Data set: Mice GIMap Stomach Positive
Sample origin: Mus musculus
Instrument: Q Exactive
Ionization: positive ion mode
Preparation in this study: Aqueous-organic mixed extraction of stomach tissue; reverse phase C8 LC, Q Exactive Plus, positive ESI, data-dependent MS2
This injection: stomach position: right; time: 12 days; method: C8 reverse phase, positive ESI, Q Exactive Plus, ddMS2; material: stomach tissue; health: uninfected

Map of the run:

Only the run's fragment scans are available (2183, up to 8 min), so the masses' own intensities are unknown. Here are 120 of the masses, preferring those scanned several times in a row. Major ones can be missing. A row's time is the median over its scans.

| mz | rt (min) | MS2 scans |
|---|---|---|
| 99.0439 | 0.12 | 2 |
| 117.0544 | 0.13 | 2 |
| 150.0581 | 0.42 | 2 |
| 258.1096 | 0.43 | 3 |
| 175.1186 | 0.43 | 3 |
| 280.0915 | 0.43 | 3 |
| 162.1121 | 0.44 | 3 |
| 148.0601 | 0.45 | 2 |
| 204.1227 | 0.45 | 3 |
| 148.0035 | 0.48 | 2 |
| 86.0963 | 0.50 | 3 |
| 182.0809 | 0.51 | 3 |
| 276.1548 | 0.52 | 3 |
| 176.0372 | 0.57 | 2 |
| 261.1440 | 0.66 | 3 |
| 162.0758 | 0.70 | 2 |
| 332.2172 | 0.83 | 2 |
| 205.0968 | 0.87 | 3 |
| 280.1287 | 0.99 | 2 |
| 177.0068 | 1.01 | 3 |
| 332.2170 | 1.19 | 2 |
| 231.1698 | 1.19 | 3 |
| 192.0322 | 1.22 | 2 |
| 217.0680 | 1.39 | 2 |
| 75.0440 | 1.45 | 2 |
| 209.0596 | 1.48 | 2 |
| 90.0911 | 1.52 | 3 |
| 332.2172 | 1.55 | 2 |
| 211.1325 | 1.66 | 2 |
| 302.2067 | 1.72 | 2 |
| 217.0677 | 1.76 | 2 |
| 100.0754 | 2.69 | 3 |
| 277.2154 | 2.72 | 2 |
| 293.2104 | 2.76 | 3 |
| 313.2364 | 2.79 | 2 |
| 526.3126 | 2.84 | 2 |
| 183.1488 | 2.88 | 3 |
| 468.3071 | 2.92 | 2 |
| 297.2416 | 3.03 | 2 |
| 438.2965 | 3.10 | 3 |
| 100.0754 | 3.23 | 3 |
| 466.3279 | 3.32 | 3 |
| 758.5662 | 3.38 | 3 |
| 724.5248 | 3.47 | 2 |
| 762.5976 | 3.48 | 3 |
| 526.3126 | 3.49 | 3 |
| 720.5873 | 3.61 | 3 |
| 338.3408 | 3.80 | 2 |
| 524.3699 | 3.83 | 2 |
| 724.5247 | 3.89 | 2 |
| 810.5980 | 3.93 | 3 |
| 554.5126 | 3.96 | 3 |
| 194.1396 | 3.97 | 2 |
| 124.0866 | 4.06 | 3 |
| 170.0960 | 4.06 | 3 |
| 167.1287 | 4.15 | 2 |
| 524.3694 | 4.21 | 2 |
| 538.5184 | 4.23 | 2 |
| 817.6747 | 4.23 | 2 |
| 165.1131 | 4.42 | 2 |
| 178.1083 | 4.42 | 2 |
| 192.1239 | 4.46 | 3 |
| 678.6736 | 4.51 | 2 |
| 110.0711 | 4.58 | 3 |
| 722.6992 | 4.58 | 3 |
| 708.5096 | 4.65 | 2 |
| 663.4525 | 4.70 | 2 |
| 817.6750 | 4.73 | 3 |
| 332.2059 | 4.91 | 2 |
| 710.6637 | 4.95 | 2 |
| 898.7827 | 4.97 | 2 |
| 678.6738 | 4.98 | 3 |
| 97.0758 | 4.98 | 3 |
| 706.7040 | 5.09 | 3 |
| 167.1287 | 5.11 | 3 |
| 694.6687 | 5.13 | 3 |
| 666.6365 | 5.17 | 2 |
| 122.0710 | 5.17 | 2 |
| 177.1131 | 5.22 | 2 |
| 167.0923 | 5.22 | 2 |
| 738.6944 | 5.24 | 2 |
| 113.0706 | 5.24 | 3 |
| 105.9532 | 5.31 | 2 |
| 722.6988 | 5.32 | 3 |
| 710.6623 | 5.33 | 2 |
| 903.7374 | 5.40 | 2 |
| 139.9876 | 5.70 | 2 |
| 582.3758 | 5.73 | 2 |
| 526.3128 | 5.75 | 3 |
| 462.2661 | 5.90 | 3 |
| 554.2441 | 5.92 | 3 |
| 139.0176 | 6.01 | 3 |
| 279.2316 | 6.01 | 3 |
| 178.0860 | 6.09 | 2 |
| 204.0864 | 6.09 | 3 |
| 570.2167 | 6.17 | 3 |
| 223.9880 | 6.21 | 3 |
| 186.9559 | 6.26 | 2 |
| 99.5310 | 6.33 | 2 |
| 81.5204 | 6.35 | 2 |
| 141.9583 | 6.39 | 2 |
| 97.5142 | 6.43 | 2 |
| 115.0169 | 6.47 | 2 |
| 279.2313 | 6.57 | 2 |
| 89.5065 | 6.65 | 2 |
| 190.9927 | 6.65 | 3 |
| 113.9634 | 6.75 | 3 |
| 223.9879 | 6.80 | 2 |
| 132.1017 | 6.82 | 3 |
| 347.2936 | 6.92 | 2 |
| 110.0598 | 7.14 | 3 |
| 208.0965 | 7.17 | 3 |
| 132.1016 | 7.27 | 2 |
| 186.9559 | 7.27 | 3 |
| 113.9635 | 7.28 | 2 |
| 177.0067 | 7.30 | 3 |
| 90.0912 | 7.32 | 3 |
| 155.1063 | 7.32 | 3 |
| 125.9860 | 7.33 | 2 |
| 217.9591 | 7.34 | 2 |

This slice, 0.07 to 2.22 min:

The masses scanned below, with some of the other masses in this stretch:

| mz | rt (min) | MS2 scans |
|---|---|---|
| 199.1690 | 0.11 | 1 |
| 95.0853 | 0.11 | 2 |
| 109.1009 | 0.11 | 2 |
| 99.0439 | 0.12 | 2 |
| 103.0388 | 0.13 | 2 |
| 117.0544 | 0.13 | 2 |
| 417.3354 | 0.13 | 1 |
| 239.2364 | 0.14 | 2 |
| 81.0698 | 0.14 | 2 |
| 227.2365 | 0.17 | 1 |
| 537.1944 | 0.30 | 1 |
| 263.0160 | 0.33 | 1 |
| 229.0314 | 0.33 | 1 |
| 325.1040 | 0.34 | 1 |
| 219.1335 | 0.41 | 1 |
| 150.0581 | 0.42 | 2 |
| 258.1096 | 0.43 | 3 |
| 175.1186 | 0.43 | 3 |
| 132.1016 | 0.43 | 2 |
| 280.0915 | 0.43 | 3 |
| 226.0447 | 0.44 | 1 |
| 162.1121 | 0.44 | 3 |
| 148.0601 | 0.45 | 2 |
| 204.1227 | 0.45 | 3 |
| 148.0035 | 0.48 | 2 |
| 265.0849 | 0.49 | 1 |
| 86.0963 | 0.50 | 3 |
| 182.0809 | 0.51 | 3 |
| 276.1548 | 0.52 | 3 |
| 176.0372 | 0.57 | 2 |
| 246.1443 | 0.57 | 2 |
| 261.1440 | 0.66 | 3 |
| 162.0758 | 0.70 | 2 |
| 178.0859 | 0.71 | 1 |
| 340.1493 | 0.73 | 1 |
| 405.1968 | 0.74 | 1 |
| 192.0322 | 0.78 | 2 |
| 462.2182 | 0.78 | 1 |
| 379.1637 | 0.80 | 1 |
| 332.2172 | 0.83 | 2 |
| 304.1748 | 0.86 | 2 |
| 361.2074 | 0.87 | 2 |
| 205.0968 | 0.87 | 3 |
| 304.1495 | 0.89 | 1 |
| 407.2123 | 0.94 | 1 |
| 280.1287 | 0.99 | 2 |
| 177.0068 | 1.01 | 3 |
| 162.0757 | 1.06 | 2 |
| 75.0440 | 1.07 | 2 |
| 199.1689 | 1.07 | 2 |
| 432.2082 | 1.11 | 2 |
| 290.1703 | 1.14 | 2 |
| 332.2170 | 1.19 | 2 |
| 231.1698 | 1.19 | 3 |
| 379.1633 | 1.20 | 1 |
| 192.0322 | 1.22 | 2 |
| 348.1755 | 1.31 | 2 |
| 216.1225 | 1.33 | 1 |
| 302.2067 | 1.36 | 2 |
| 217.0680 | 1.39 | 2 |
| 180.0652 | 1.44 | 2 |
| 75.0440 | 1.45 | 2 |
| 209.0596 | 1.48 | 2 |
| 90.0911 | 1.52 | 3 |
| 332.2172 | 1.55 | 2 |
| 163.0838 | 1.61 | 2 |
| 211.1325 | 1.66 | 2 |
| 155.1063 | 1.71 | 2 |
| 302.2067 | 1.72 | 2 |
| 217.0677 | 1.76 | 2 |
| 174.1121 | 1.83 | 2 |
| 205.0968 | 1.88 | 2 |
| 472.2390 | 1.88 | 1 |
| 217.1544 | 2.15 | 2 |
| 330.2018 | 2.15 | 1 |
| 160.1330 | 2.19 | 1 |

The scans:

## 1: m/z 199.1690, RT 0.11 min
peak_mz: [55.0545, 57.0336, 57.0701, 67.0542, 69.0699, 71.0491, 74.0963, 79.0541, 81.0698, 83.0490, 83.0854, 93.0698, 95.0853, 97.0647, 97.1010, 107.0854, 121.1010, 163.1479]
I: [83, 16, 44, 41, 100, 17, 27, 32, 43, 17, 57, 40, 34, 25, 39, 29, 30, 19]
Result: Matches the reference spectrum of 12-Hydroxy lauric acid. Formula C12H24O3, ion [M+H-H2O]+, structure O=C(O)CCCCCCCCCCCO. In shorthand, FA 12:0;O. Alternative with the same formula: 3-hydroxylauric acid.
Assigned peaks:
163.1479 C12H19+ loss of 2 H2O
121.1010 C9H13+
107.0854 C8H11+
97.1010 C7H13+
97.0647 C6H9O+
95.0853 C7H11+
93.0698 C7H9+
83.0854 C6H11+
83.0490 C5H7O+
81.0698 C6H9+
79.0541 C6H7+
71.0491 C4H7O+
69.0699 C5H9+
67.0542 C5H7+
57.0701 C4H9+
57.0336 C3H5O+
55.0545 C4H7+

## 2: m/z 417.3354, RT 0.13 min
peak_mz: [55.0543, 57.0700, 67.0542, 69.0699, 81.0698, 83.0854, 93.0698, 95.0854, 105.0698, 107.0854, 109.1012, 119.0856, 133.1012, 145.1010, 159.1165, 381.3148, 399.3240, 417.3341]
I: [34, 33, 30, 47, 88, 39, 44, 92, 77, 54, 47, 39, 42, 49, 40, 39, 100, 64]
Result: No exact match. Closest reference: cholestan-6-oxo-3,5-diol (LMST01010126), CC(C)CCCC(C)C1CCC2C3CC(=O)C4(O)CC(O)CCC4(C)C3CCC12C ([M+H-H2O]+ 401.3414), shifted by +15.9949 (+O). Ion formula C27H45O3+. Reads as an extra oxygen (hydroxylated or oxidized form). The scaffold is a hypothesis.
Assigned peaks:
417.3341 C27H45O3+ (precursor)
399.3240 C27H43O2+ loss of H2O
381.3148 C27H41O+ loss of 2 H2O
159.1165 C12H15+
145.1010 C11H13+
133.1012 C10H13+
119.0856 C9H11+
109.1012 C8H13+
107.0854 C8H11+
105.0698 C8H9+
95.0854 C7H11+
93.0698 C7H9+
83.0854 C6H11+
81.0698 C6H9+
69.0699 C5H9+
67.0542 C5H7+
57.0700 C4H9+
55.0543 C4H7+

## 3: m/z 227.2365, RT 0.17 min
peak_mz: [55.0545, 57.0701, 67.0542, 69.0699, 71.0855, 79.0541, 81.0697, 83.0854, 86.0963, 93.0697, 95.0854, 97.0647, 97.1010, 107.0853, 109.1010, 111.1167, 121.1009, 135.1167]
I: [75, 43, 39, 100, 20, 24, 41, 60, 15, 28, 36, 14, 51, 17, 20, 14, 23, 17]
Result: Best formula C15H30O as [M+H]+; not identified further.
Assigned peaks:
111.1167 C8H15+
109.1010 C8H13+
97.1010 C7H13+
95.0854 C7H11+
83.0854 C6H11+
81.0697 C6H9+
71.0855 C5H11+
69.0699 C5H9+
67.0542 C5H7+
57.0701 C4H9+
55.0545 C4H7+

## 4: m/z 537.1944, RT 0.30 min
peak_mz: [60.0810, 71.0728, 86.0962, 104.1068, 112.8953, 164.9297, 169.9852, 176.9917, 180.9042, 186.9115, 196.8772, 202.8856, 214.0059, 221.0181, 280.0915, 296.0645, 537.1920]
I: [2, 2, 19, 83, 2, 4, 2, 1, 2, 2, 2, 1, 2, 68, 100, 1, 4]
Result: Ion formula C16H40N2NaO12P2+; adduct and structure open.
Assigned peaks:
537.1920 C16H40N2NaO12P2+ (precursor)
280.0915 C8H20NNaO6P+
104.1068 C5H14NO+
86.0962 C5H12N+

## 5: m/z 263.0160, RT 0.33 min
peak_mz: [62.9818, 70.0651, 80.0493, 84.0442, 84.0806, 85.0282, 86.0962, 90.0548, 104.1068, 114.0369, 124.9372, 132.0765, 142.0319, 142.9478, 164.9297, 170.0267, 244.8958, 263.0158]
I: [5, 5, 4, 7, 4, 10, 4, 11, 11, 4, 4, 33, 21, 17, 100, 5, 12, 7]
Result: Fragments with one fitting formula: 85.0282 C4H5O2+, 84.0442 C4H6NO+. Formula: undetermined. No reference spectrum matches.

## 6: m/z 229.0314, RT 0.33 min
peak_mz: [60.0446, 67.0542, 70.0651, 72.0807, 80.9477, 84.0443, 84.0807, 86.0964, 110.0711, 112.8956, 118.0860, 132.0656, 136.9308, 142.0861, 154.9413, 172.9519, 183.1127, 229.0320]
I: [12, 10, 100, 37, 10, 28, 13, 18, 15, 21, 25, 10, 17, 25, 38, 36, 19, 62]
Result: Formula: undetermined. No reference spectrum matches.

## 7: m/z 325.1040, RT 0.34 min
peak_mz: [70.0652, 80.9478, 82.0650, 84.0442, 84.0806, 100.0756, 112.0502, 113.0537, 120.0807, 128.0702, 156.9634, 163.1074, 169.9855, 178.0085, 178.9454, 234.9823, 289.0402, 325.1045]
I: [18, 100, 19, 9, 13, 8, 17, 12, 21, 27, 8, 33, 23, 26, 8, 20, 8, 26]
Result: Fragments with one fitting formula: 128.0702 C6H10NO2+, 120.0807 C8H10N+, 112.0502 C4H6N3O+, 100.0756 C5H10NO+, 84.0806 C5H10N+, 84.0442 C4H6NO+, 82.0650 C5H8N+, 70.0652 C4H8N+. Formula: undetermined. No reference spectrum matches.

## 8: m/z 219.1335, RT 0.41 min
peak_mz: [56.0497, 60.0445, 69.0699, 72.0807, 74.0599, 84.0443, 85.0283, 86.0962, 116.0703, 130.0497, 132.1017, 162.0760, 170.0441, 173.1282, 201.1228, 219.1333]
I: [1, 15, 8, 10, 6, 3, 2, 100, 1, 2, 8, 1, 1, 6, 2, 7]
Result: Ion C9H19N2O4+, likely [M+H]+ of C9H18N2O4; structure open.
Assigned peaks:
219.1333 C9H19N2O4+ (precursor)
173.1282 C8H17N2O2+ loss of CH2O2
132.1017 C6H14NO2+ loss of C3H5NO2
86.0962 C5H12N+
74.0599 C3H8NO+
72.0807 C4H10N+
69.0699 C5H9+
60.0445 C2H6NO+
Chance of each structure for C9H18N2O4 [M+H]+:
isoleucylserine, CCC(C)C(N)C(=O)NC(CO)C(=O)O, p=26%
Leu-Ser, CC(C)CC(N)C(=O)NC(CO)C(=O)O, p=6%
something else, p=68%

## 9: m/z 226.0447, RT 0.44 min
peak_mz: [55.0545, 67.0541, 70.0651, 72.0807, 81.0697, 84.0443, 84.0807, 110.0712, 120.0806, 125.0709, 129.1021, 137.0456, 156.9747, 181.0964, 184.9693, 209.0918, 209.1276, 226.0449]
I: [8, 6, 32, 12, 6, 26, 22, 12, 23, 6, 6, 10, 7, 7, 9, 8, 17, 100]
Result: Fragments with one fitting formula: 84.0443 C4H6NO+. Formula: undetermined. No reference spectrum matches.

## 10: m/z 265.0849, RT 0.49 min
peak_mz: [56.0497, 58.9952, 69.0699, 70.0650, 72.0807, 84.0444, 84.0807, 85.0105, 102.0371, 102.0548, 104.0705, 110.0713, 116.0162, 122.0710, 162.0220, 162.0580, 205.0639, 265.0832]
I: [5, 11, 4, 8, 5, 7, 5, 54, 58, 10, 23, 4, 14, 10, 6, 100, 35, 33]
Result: Best ion formula, uncertain: C9H17N2O5S+.
Assigned peaks:
265.0832 C9H17N2O5S+ (precursor)
205.0639 C7H13N2O3S+ loss of C2H4O2
162.0580 C6H12NO2S+
162.0220 C5H8NO3S+
116.0162 C4H6NOS+
104.0705 C4H10NO2+
102.0548 C4H8NO2+
102.0371 C4H8NS+
85.0105 C4H5S+
84.0807 C5H10N+
84.0444 C4H6NO+
72.0807 C4H10N+
70.0650 C4H8N+
69.0699 C5H9+
58.9952 C2H3S+
56.0497 C3H6N+

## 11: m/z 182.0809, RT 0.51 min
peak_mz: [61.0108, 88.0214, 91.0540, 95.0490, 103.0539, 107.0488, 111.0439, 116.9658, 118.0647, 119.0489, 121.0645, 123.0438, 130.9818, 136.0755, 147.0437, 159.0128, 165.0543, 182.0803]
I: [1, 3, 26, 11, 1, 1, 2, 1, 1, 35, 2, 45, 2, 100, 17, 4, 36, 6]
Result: Level 2: Tyrosine | C9H11NO3 | [M+H]+ | NC(Cc1ccc(O)cc1)C(=O)O Stereochemistry is not determined.
Assigned peaks:
182.0803 C9H12NO3+ (precursor)
165.0543 C9H9O3+ loss of NH3
147.0437 C9H7O2+ loss of H2O + NH3
136.0755 C8H10NO+ loss of CH2O2
123.0438 C7H7O2+ loss of C2H5NO
121.0645 C8H9O+ loss of CH3NO2
119.0489 C8H7O+ loss of CH5NO2
118.0647 C8H8N+ loss of CH2O2 + H2O
107.0488 C7H7O+ loss of C2H5NO2
103.0539 C8H7+ loss of CH5NO3
95.0490 C6H7O+ loss of C3H5NO2
91.0540 C7H7+ loss of C2H5NO3

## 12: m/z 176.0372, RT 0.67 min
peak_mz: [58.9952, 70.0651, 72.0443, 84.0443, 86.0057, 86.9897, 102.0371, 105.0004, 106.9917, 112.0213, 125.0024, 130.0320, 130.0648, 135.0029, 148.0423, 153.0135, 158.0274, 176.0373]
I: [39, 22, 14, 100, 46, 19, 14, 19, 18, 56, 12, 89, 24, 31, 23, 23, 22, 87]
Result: Ion formula C6H10NO3S+; adduct and structure open.
Assigned peaks:
176.0373 C6H10NO3S+ (precursor)
158.0274 C6H8NO2S+ loss of H2O
148.0423 C5H10NO2S+ loss of CO
130.0320 C5H8NOS+ loss of CH2O2
112.0213 C5H6NS+ loss of CH2O2 + H2O
105.0004 C3H5O2S+ loss of C3H5NO
102.0371 C4H8NS+ loss of C2H2O3
86.9897 C3H3OS+ loss of C3H7NO2
86.0057 C3H4NS+ loss of C3H6O3
84.0443 C4H6NO+ loss of C2H4O2S
72.0443 C3H6NO+
70.0651 C4H8N+
58.9952 C2H3S+

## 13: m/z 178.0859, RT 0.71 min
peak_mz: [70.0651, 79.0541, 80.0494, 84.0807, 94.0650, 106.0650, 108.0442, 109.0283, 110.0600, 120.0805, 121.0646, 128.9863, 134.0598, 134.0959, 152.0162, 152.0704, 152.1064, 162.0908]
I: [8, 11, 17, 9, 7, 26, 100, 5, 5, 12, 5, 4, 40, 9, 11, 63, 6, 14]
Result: Ion formula C10H12NO2+; adduct and structure open.
Assigned peaks:
152.0704 C8H10NO2+ loss of C2H2
134.0959 C9H12N+ loss of CO2
134.0598 C8H8NO+ loss of C2H4O
121.0646 C8H9O+ loss of C2H3NO
120.0805 C8H10N+ loss of C2H2O2
110.0600 C6H8NO+ loss of C4H4O
109.0283 C6H5O2+ loss of C4H7N
108.0442 C6H6NO+ loss of C4H6O
106.0650 C7H8N+ loss of C3H4O2
94.0650 C6H8N+ loss of C4H4O2
80.0494 C5H6N+ loss of C5H6O2
79.0541 C6H7+ loss of C4H5NO2
70.0651 C4H8N+

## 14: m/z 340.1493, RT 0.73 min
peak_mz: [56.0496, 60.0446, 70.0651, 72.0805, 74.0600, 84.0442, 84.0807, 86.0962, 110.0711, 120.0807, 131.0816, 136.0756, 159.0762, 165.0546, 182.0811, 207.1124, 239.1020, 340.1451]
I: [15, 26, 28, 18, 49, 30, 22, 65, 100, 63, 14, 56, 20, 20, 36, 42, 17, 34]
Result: Ion C15H22N3O6+, likely [M+H]+ of C15H21N3O6; structure open.
Assigned peaks:
239.1020 C11H15N2O4+
207.1124 C11H15N2O2+
182.0811 C9H12NO3+
165.0546 C9H9O3+
159.0762 C6H11N2O3+
136.0756 C8H10NO+
131.0816 C5H11N2O2+
120.0807 C8H10N+
110.0711 C5H8N3+
86.0962 C5H12N+
84.0807 C5H10N+
84.0442 C4H6NO+
74.0600 C3H8NO+
72.0805 C4H10N+
70.0651 C4H8N+
60.0446 C2H6NO+
56.0496 C3H6N+
Chance of each structure for C15H21N3O6 [M+H]+:
Ser-Ala-Tyr, CC(NC(=O)C(N)CO)C(=O)NC(Cc1ccc(O)cc1)C(=O)O, p=15%
something else, p=85%

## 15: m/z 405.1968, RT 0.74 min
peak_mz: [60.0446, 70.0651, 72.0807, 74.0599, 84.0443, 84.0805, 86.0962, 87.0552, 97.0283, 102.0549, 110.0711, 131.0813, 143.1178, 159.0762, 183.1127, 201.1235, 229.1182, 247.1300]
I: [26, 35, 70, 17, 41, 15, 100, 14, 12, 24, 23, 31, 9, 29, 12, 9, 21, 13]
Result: Ion C16H29N4O8+, likely [M+H]+ of C16H28N4O8; structure open.
Assigned peaks:
229.1182 C10H17N2O4+
201.1235 C9H17N2O3+
183.1127 C9H15N2O2+
159.0762 C6H11N2O3+
143.1178 C7H15N2O+
131.0813 C5H11N2O2+
110.0711 C5H8N3+
102.0549 C4H8NO2+
97.0283 C5H5O2+
87.0552 C3H7N2O+
86.0962 C5H12N+
84.0805 C5H10N+
84.0443 C4H6NO+
74.0599 C3H8NO+
72.0807 C4H10N+
70.0651 C4H8N+
60.0446 C2H6NO+

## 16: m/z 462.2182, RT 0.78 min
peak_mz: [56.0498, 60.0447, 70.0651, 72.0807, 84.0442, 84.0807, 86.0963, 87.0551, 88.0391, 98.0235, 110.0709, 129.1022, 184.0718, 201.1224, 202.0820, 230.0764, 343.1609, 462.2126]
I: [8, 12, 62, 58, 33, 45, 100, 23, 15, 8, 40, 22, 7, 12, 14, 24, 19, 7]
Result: Ion C18H32N5O9+, likely [M+H]+ of C18H31N5O9; structure open.
Assigned peaks:
343.1609 C14H23N4O6+
230.0764 C8H12N3O5+
202.0820 C7H12N3O4+
201.1224 C9H17N2O3+
184.0718 C7H10N3O3+
129.1022 C6H13N2O+
110.0709 C5H8N3+
98.0235 C4H4NO2+
88.0391 C3H6NO2+
87.0551 C3H7N2O+
86.0963 C5H12N+
84.0807 C5H10N+
84.0442 C4H6NO+
72.0807 C4H10N+
70.0651 C4H8N+
60.0447 C2H6NO+
56.0498 C3H6N+

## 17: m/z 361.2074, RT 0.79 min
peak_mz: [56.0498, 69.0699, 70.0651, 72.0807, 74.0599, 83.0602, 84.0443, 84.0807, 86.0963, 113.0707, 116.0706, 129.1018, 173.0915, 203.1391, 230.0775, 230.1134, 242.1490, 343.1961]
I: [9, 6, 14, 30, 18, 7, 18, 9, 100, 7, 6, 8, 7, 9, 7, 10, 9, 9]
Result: Ion C15H29N4O6+, likely [M+H]+ of C15H28N4O6; structure open.
Assigned peaks:
343.1961 C15H27N4O5+ loss of H2O
242.1490 C11H20N3O3+
230.1134 C9H16N3O4+
230.0775 C8H12N3O5+
203.1391 C9H19N2O3+
173.0915 C7H13N2O3+
129.1018 C6H13N2O+
116.0706 C5H10NO2+
113.0707 C5H9N2O+
86.0963 C5H12N+
84.0807 C5H10N+
84.0443 C4H6NO+
83.0602 C4H7N2+
74.0599 C3H8NO+
72.0807 C4H10N+
70.0651 C4H8N+
69.0699 C5H9+
56.0498 C3H6N+

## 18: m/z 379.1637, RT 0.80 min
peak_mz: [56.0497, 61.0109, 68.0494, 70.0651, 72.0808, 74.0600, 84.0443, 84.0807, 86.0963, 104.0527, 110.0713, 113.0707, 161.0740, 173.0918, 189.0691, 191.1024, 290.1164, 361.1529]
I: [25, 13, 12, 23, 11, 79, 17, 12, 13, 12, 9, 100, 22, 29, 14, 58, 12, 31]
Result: Ion C14H27N4O6S+, likely [M+H]+ of C14H26N4O6S; structure open.
Assigned peaks:
361.1529 C14H25N4O5S+ loss of H2O
290.1164 C11H20N3O4S+ loss of C3H7NO2
191.1024 C7H15N2O4+
189.0691 C7H13N2O2S+
173.0918 C7H13N2O3+
161.0740 C6H13N2OS+
113.0707 C5H9N2O+
110.0713 C5H8N3+
104.0527 C4H10NS+
86.0963 C5H12N+
84.0807 C5H10N+
84.0443 C4H6NO+
74.0600 C3H8NO+
72.0808 C4H10N+
70.0651 C4H8N+
68.0494 C4H6N+
61.0109 C2H5S+
56.0497 C3H6N+
Chance of each structure for C14H26N4O6S [M+H]+:
CSCCC(NC(=O)CN)C(=O)NC(C(=O)NC(C)C(=O)O)C(C)O (in silico), p=19%
something else, p=81%

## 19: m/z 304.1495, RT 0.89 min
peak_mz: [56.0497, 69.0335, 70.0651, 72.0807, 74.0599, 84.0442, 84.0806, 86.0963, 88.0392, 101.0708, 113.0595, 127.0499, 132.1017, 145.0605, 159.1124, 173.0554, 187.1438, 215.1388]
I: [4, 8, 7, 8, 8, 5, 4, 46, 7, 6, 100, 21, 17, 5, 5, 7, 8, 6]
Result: Ion C12H22N3O6+, likely [M+H]+ of C12H21N3O6; structure open.
Assigned peaks:
215.1388 C10H19N2O3+ loss of C2H3NO3
187.1438 C9H19N2O2+
173.0554 C6H9N2O4+
159.1124 C7H15N2O2+
145.0605 C5H9N2O3+
132.1017 C6H14NO2+
127.0499 C5H7N2O2+
113.0595 C6H9O2+
101.0708 C4H9N2O+
88.0392 C3H6NO2+
86.0963 C5H12N+
84.0442 C4H6NO+
74.0599 C3H8NO+
72.0807 C4H10N+
70.0651 C4H8N+
69.0335 C4H5O+
56.0497 C3H6N+
Chance of each structure for C12H21N3O6 [M+H]+:
Gly-Asp-Ile, CCC(C)C(NC(=O)C(CC(=O)O)NC(=O)CN)C(=O)O, p=9%
Gly-Asp-Leu, CC(C)CC(NC(=O)C(CC(=O)O)NC(=O)CN)C(=O)O, p=5%
something else, p=86%

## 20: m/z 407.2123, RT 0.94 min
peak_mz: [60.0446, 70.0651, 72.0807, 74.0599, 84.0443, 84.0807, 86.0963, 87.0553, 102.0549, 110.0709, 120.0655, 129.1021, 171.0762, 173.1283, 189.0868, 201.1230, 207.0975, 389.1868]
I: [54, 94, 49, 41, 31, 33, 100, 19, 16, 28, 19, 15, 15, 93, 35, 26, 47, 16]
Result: Ion C16H31N4O8+, likely [M+H]+ of C16H30N4O8; structure open.
Assigned peaks:
207.0975 C7H15N2O5+
201.1230 C9H17N2O3+
189.0868 C7H13N2O4+
173.1283 C8H17N2O2+
171.0762 C7H11N2O3+
129.1021 C6H13N2O+
120.0655 C4H10NO3+
110.0709 C5H8N3+
102.0549 C4H8NO2+
87.0553 C3H7N2O+
86.0963 C5H12N+
84.0807 C5H10N+
84.0443 C4H6NO+
74.0599 C3H8NO+
72.0807 C4H10N+
70.0651 C4H8N+
60.0446 C2H6NO+
Chance of each structure for C16H30N4O8 [M+H]+:
CC(C)CC(NC(=O)C(N)CO)C(=O)NC(CO)C(=O)NC(C(=O)O)C(C)O (in silico), p=12%
something else, p=88%

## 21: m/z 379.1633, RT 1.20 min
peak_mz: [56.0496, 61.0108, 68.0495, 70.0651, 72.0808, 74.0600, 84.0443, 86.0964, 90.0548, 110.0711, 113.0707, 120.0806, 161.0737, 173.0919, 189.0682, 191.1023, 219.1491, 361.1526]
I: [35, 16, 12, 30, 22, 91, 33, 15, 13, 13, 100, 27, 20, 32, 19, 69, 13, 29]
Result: Ion C14H27N4O6S+, likely [M+H]+ of C14H26N4O6S; structure open.
Assigned peaks:
361.1526 C14H25N4O5S+ loss of H2O
219.1491 C13H19N2O+
191.1023 C7H15N2O4+
189.0682 C7H13N2O2S+
173.0919 C7H13N2O3+
161.0737 C6H13N2OS+
120.0806 C8H10N+
113.0707 C5H9N2O+
110.0711 C5H8N3+
90.0548 C3H8NO2+
86.0964 C5H12N+
84.0443 C4H6NO+
74.0600 C3H8NO+
72.0808 C4H10N+
70.0651 C4H8N+
68.0495 C4H6N+
61.0108 C2H5S+
56.0496 C3H6N+
Chance of each structure for C14H26N4O6S [M+H]+:
CSCCC(NC(=O)CN)C(=O)NC(C(=O)NC(C)C(=O)O)C(C)O (in silico), p=19%
something else, p=81%

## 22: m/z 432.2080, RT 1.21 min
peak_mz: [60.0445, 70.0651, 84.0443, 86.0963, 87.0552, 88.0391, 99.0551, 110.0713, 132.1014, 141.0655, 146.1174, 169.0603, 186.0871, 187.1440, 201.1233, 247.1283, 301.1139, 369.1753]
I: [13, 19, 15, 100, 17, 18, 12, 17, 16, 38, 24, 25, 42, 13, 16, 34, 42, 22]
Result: Ion C17H30N5O8+, likely [M+H]+ of C17H29N5O8; structure open.
Assigned peaks:
369.1753 C16H25N4O6+ loss of CH5NO2
301.1139 C11H17N4O6+
247.1283 C10H19N2O5+
201.1233 C9H17N2O3+
187.1440 C9H19N2O2+
186.0871 C7H12N3O3+
169.0603 C7H9N2O3+
146.1174 C7H16NO2+
141.0655 C6H9N2O2+
132.1014 C6H14NO2+
110.0713 C5H8N3+
99.0551 C4H7N2O+
88.0391 C3H6NO2+
87.0552 C3H7N2O+
86.0963 C5H12N+
84.0443 C4H6NO+
70.0651 C4H8N+
60.0445 C2H6NO+
Chance of each structure for C17H29N5O8 [M+H]+:
CCC(C)C(NC(=O)C(CC(=O)O)NC(=O)C(CC(N)=O)NC(=O)C(C)N)C(=O)O (in silico), p=17%
something else, p=83%

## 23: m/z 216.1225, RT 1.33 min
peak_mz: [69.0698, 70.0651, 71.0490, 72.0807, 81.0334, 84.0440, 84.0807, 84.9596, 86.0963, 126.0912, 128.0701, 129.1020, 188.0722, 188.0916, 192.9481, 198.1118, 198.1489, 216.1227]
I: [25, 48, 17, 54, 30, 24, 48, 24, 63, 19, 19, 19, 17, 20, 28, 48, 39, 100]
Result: Ion C10H18NO4+, likely [M+H]+ of C10H17NO4; structure open.
Assigned peaks:
216.1227 C10H18NO4+ (precursor)
198.1118 C10H16NO3+ loss of H2O
188.0916 C8H14NO4+ loss of C2H4
128.0701 C6H10NO2+ loss of C4H8O2
126.0912 C7H12NO+ loss of C3H6O3
86.0963 C5H12N+
84.0807 C5H10N+
84.0440 C4H6NO+
81.0334 C5H5O+
72.0807 C4H10N+
71.0490 C4H7O+
70.0651 C4H8N+
69.0698 C5H9+

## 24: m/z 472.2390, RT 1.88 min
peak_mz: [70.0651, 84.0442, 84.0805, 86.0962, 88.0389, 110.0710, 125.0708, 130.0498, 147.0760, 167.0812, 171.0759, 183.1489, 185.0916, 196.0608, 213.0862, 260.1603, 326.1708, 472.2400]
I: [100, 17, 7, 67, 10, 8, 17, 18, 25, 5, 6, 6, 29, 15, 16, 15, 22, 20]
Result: Ion C20H34N5O8+, likely [M+H]+ of C20H33N5O8; structure open.
Assigned peaks:
472.2400 C20H34N5O8+ (precursor)
326.1708 C15H24N3O5+
260.1603 C11H22N3O4+
213.0862 C9H13N2O4+
185.0916 C8H13N2O3+
183.1489 C10H19N2O+
171.0759 C7H11N2O3+
167.0812 C8H11N2O2+
147.0760 C5H11N2O3+
130.0498 C5H8NO3+
125.0708 C6H9N2O+
110.0710 C5H8N3+
88.0389 C3H6NO2+
86.0962 C5H12N+
84.0805 C5H10N+
84.0442 C4H6NO+
70.0651 C4H8N+
Chance of each structure for C20H33N5O8 [M+H]+:
CCC(C)C(NC(=O)C1CCCN1C(=O)C(N)CC(=O)O)C(=O)NC(CCC(N)=O)C(=O)O (in silico), p=11%
something else, p=89%

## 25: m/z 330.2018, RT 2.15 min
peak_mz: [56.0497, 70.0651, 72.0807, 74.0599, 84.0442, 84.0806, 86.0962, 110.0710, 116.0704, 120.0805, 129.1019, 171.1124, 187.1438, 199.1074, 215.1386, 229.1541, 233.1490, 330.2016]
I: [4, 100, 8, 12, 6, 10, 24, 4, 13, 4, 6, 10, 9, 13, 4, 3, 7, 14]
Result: Ion C15H28N3O5+, likely [M+H]+ of C15H27N3O5; structure open.
Assigned peaks:
330.2016 C15H28N3O5+ (precursor)
233.1490 C10H21N2O4+ loss of C5H7NO
215.1386 C10H19N2O3+
199.1074 C9H15N2O3+
187.1438 C9H19N2O2+
171.1124 C8H15N2O2+
129.1019 C6H13N2O+
116.0704 C5H10NO2+
110.0710 C5H8N3+
86.0962 C5H12N+
84.0806 C5H10N+
84.0442 C4H6NO+
74.0599 C3H8NO+
72.0807 C4H10N+
70.0651 C4H8N+
Chance of each structure for C15H27N3O5 [M+H]+:
Thr-Ile-Pro, CCC(C)C(NC(=O)C(N)C(C)O)C(=O)N1CCCC1C(=O)O, p=18%
Thr-Pro-Ile, CCC(C)C(NC(=O)C1CCCN1C(=O)C(N)C(C)O)C(=O)O, p=4%
something else, p=78%

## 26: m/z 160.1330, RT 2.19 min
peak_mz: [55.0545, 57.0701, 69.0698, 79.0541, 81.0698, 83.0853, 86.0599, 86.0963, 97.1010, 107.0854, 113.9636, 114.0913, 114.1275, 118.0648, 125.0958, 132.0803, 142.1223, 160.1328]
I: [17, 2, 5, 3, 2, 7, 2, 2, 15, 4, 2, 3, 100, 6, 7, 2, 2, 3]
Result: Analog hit: Imagabalin | CCCC(C)CC(N)CC(=O)O | [M+H]+ | delta -14.0157 | -CH2. Ion C8H18NO2+, neutral C8H17NO2. Most simply one CH2 fewer (demethylated form or lower homolog), position undetermined. Treat the relationship as a lead only.
Assigned peaks:
160.1328 C8H18NO2+ (precursor)
125.0958 C8H13O+ loss of H2O + NH3
114.1275 C7H16N+ loss of CH2O2
107.0854 C8H11+ loss of 2 H2O + NH3
97.1010 C7H13+ loss of CH5NO2
83.0853 C6H11+ loss of C2H7NO2
81.0698 C6H9+
79.0541 C6H7+
69.0698 C5H9+ loss of C3H9NO2
57.0701 C4H9+
55.0545 C4H7+

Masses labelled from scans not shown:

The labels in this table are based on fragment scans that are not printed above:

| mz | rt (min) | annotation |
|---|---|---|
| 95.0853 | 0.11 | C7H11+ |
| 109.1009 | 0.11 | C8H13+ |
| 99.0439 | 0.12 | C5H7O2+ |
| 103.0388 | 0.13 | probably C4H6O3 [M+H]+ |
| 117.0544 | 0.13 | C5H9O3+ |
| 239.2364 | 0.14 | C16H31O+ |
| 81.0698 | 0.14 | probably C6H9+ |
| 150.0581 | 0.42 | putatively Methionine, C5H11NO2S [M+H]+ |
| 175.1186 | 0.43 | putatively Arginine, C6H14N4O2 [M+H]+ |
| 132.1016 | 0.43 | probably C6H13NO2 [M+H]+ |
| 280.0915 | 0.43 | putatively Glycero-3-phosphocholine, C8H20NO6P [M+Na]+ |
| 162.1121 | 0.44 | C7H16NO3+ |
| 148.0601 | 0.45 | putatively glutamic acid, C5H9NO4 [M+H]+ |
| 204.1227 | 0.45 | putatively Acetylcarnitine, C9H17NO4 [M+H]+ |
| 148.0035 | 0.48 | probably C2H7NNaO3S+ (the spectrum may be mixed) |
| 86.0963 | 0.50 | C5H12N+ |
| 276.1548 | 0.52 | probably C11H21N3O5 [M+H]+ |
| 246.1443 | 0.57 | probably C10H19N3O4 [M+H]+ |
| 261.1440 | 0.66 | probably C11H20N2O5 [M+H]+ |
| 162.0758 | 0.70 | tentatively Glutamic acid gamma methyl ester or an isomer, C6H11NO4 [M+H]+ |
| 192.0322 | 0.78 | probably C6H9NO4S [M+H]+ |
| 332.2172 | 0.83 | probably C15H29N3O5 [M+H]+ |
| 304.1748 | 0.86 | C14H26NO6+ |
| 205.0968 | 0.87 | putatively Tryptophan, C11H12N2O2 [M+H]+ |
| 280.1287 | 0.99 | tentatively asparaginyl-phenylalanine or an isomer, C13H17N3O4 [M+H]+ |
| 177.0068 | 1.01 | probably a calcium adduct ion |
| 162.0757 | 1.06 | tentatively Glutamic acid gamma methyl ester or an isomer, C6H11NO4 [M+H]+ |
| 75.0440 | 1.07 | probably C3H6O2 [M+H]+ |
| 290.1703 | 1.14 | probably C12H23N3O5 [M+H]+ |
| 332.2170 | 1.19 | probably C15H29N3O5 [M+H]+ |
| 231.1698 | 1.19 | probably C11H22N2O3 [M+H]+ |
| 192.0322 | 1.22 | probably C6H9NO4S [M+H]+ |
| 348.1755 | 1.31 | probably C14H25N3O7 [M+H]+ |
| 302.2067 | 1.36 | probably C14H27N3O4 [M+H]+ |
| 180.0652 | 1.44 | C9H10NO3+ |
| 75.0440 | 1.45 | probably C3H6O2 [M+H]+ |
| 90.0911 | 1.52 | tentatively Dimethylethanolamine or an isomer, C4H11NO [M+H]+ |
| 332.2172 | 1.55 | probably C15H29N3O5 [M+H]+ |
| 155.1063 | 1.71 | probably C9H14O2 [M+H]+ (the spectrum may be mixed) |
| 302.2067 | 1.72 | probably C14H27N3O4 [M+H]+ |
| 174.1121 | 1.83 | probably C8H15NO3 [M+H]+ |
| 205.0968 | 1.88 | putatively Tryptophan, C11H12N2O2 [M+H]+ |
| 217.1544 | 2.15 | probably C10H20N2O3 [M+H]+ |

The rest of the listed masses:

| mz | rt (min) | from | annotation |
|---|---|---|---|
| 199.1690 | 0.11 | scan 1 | putatively 12-Hydroxy lauric acid or an isomer, C12H24O3 [M+H-H2O]+ |
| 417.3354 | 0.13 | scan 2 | C27H45O3+ |
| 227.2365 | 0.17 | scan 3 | probably C15H30O [M+H]+ |
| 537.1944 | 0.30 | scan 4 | C16H40N2NaO12P2+ |
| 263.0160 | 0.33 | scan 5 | unlabelled |
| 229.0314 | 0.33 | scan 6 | unlabelled |
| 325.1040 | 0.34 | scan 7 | unlabelled |
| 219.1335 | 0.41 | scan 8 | probably C9H18N2O4 [M+H]+ |
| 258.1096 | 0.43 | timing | probably [M+H]+ of the molecule that gives 280.0915 (putatively Glycero-3-phosphocholine) |
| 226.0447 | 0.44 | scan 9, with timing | probably [M+2Na-H]+ of the molecule that gives 182.0809 (putatively Tyrosine) |
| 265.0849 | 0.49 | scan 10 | tentatively C9H17N2O5S+ |
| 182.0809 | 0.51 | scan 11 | putatively Tyrosine, C9H11NO3 [M+H]+ |
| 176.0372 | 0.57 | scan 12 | C6H10NO3S+ |
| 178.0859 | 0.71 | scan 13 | C10H12NO2+ |
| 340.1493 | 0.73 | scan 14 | probably C15H21N3O6 [M+H]+ |
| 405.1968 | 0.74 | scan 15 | probably C16H28N4O8 [M+H]+ |
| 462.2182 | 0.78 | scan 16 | probably C18H31N5O9 [M+H]+ |
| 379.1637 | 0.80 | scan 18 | probably C14H26N4O6S [M+H]+ |
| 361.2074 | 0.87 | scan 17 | probably C15H28N4O6 [M+H]+ |
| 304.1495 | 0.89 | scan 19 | probably C12H21N3O6 [M+H]+ |
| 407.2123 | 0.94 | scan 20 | probably C16H30N4O8 [M+H]+ |
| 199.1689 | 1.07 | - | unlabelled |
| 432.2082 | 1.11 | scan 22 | probably C17H29N5O8 [M+H]+ |
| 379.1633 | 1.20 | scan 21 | probably C14H26N4O6S [M+H]+ |
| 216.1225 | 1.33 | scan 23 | probably C10H17NO4 [M+H]+ |
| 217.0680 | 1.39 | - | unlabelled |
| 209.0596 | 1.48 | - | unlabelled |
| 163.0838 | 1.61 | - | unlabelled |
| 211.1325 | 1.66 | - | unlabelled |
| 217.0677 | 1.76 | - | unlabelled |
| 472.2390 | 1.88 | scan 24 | probably C20H33N5O8 [M+H]+ |
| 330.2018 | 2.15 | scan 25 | probably C15H27N3O5 [M+H]+ |
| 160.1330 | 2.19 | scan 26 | probably C8H17NO2 [M+H]+ |

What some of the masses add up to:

- At 0.43 min, 2 masses probably come from one molecule, putatively Glycero-3-phosphocholine (C8H20NO6P): 280.0915 [M+Na]+ and 258.1096 [M+H]+.
- At 0.51 min, 2 masses probably come from one molecule, putatively Tyrosine (C9H11NO3): 182.0809 [M+H]+ and 226.0447 [M+2Na-H]+.